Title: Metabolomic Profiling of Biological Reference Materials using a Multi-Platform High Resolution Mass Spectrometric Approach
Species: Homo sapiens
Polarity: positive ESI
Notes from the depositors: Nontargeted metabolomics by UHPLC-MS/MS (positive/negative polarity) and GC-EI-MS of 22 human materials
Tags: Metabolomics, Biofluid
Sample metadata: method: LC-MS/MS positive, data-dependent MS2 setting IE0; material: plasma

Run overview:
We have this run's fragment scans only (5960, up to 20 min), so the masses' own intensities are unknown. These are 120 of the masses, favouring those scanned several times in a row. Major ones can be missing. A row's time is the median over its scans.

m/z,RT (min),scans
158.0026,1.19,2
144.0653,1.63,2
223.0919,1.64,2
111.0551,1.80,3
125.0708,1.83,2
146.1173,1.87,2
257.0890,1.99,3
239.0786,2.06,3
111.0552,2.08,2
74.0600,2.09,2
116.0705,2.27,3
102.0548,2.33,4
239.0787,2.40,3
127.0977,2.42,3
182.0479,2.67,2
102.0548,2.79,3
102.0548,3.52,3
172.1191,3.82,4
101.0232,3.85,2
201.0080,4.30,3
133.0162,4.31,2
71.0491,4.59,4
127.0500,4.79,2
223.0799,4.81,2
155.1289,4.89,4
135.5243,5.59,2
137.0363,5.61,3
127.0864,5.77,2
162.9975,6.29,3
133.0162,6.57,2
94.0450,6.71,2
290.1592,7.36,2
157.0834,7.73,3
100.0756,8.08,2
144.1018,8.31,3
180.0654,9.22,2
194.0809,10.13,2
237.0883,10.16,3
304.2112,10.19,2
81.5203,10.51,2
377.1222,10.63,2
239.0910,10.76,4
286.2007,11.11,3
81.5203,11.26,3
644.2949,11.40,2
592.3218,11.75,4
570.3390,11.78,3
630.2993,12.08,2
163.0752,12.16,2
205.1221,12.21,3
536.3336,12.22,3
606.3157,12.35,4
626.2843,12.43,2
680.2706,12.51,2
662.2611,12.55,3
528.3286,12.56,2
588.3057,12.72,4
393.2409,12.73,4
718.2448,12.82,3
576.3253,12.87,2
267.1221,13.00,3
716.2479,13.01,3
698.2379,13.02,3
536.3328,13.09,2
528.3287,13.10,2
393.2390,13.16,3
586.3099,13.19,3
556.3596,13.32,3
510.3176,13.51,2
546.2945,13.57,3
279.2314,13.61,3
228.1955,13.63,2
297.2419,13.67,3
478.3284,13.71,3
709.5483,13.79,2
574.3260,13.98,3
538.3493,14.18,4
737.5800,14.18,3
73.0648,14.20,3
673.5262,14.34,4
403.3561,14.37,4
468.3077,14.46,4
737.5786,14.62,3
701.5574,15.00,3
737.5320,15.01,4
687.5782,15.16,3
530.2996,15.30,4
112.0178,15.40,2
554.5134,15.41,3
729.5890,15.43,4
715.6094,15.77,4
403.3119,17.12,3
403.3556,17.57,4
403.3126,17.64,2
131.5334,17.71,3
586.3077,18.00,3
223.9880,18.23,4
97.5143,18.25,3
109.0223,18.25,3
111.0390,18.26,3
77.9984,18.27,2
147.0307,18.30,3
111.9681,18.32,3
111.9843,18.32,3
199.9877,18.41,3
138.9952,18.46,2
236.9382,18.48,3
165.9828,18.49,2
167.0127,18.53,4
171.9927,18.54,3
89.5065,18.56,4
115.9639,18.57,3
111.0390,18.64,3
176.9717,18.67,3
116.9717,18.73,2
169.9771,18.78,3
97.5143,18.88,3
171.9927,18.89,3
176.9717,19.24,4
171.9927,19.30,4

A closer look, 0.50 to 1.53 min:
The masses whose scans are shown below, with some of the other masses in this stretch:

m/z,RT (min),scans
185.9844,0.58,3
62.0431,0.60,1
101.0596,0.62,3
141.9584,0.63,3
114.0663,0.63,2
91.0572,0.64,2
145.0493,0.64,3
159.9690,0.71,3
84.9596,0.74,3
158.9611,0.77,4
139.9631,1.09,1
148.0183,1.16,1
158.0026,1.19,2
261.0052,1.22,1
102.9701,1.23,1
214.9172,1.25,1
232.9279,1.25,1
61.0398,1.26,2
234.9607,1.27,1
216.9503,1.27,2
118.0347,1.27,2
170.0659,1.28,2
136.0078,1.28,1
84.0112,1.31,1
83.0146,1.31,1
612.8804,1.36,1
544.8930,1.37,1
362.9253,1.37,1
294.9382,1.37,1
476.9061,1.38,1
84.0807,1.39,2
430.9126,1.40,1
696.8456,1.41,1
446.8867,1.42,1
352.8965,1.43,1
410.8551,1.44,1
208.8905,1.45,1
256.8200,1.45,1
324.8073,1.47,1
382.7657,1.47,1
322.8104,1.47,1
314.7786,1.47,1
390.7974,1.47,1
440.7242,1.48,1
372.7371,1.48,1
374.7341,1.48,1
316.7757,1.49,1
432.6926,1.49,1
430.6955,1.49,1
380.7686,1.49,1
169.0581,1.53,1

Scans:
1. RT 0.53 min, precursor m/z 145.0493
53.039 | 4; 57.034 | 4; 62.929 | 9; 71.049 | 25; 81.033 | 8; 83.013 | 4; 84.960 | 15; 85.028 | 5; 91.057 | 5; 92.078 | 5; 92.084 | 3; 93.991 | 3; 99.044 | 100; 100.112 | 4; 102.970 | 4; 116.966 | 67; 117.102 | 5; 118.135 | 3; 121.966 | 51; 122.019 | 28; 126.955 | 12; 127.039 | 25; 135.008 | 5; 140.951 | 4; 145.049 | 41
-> Ion formula C6H9O4+; adduct and structure open.

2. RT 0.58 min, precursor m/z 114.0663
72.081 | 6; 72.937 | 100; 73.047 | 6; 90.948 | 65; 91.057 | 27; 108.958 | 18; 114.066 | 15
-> Best ion formula, uncertain: C4H8N3O+. The call may need more than this one scan. Some main peaks are unassigned, so the spectrum may be mixed.

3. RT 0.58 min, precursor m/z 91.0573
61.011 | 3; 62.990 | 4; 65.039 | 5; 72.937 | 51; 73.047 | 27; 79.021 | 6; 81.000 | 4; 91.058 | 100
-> Neutral losses: H2O to 73.047. No confident formula. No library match.

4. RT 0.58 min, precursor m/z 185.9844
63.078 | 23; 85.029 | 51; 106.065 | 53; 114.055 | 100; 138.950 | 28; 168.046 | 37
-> No confident formula. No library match.

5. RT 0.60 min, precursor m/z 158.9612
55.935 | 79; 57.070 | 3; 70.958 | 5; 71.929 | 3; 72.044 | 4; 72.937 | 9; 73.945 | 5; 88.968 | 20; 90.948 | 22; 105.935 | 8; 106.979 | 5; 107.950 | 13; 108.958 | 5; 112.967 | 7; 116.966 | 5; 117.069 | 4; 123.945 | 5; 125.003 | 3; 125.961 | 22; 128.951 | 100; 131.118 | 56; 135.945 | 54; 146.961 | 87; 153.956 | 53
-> Likely inorganic or metal-containing ion.

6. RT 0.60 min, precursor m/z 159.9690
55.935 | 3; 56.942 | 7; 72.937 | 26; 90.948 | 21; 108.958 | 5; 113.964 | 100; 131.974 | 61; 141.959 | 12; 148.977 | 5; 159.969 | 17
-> Likely inorganic or metal-containing ion.

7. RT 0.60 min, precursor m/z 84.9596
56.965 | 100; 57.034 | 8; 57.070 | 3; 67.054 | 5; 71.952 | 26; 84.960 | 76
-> Neutral losses: CO to 56.965. No confident formula. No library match.

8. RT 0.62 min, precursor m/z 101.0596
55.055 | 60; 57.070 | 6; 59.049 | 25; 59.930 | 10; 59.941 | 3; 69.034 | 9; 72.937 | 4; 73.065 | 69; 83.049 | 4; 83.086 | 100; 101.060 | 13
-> Ion C5H9O2+, likely [M+H]+ of C5H8O2; structure open.
Fragment ions: 101.060 precursor | 73.065 C4H9O+ loss of CO | 69.034 C4H5O+ loss of CH4O | 59.049 C3H7O+ loss of C2H2O | 57.070 C4H9+ loss of CO2 | 55.055 C4H7+ loss of CH2O2
Candidates for C5H8O2 [M+H]+, with the chance of each: Methyl methacrylate, C=C(C)C(=O)OC 20% | Tiglic acid, CC=C(C)C(=O)O 5% | not listed 75%

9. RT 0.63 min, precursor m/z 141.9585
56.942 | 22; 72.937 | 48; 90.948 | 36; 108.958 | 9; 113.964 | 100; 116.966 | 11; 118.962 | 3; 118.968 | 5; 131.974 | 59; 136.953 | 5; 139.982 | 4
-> Likely inorganic or metal-containing ion.

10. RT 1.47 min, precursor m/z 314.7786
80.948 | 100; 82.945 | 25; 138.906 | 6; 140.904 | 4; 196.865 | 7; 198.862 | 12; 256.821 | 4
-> Likely inorganic or metal-containing ion.

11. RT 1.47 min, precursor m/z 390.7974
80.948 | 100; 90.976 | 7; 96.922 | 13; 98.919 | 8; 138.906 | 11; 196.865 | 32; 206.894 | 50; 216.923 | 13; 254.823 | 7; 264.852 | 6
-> Likely inorganic or metal-containing ion.

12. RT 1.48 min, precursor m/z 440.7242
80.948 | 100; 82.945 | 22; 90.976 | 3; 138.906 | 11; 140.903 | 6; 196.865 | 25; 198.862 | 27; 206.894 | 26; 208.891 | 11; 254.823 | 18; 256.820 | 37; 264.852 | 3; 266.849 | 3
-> Likely inorganic or metal-containing ion.

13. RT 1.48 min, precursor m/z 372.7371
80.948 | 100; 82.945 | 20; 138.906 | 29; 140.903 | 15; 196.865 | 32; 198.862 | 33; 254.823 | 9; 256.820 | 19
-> Likely inorganic or metal-containing ion.

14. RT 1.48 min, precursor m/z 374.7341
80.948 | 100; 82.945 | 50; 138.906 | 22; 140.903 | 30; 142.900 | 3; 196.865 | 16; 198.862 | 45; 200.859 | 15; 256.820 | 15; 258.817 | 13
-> Likely inorganic or metal-containing ion.

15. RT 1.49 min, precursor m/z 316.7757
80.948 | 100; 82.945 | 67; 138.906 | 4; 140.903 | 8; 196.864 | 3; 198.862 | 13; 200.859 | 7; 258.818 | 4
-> Likely inorganic or metal-containing ion.

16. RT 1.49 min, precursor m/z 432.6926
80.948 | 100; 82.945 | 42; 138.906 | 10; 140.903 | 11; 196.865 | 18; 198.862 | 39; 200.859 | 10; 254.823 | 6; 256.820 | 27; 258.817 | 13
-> Likely inorganic or metal-containing ion.

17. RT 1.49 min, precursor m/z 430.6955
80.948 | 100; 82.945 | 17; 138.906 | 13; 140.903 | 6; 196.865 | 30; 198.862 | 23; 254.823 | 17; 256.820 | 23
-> Likely inorganic or metal-containing ion.

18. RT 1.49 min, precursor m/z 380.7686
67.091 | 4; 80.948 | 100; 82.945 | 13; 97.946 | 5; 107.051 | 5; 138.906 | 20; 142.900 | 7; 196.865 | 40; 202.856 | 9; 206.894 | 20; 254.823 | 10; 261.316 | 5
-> Likely inorganic or metal-containing ion.

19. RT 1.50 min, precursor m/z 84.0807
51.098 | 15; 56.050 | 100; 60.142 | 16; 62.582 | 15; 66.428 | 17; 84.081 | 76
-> Ion C5H10N+, likely [M+H]+ of C5H9N; structure open. This scan alone may not settle the call.
Fragment ions: 84.081 precursor | 56.050 C3H6N+ loss of C2H4
Candidates for C5H9N [M+H]+, with the chance of each: 2-Methylbutyronitrile, CCC(C)C#N 14% | not listed 86%

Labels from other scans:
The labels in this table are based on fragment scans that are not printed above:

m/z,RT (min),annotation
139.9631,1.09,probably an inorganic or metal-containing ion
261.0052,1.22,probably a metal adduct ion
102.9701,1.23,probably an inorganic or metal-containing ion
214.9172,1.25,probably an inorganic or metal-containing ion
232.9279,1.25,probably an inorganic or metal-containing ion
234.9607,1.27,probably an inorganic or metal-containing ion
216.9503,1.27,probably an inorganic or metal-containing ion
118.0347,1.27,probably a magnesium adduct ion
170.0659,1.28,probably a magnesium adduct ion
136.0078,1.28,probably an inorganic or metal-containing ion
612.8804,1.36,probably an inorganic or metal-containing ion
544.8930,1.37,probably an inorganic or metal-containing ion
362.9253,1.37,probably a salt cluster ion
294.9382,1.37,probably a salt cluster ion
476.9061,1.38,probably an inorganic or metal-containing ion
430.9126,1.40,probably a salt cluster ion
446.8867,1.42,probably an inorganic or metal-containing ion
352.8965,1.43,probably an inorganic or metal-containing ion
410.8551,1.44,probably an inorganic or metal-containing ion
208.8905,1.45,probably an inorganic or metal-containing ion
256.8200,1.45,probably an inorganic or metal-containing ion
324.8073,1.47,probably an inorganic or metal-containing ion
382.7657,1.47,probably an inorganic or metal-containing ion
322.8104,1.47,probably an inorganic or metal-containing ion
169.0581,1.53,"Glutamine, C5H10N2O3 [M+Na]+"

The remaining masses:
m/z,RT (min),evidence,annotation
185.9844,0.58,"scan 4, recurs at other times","no label (perhaps background, or a peak's tail)"
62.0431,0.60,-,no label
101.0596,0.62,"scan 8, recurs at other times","probably C5H8O2 [M+H]+ (perhaps background, or a peak's tail)"
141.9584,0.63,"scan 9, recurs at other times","probably an inorganic or metal-containing ion (perhaps background, or a peak's tail)"
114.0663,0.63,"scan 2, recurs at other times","tentatively C4H8N3O+ (the spectrum may be mixed) (perhaps background, or a peak's tail)"
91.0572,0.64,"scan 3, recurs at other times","no label (perhaps background, or a peak's tail)"
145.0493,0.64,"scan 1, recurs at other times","probably C6H9O4+ (perhaps background, or a peak's tail)"
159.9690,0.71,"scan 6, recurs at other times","probably an inorganic or metal-containing ion (perhaps background, or a peak's tail)"
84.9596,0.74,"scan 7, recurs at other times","no label (perhaps background, or a peak's tail)"
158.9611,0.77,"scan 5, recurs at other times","probably an inorganic or metal-containing ion (perhaps background, or a peak's tail)"
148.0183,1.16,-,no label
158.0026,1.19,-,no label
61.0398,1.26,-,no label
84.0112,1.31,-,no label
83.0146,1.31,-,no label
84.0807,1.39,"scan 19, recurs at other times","probably C5H9N [M+H]+ (perhaps background, or a peak's tail)"
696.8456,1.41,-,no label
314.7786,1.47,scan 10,probably an inorganic or metal-containing ion
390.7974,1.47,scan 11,probably an inorganic or metal-containing ion
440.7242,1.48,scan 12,probably an inorganic or metal-containing ion
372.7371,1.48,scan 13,probably an inorganic or metal-containing ion
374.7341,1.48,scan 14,probably an inorganic or metal-containing ion
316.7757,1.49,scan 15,probably an inorganic or metal-containing ion
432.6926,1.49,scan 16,probably an inorganic or metal-containing ion
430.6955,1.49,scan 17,probably an inorganic or metal-containing ion
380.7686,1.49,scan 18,probably an inorganic or metal-containing ion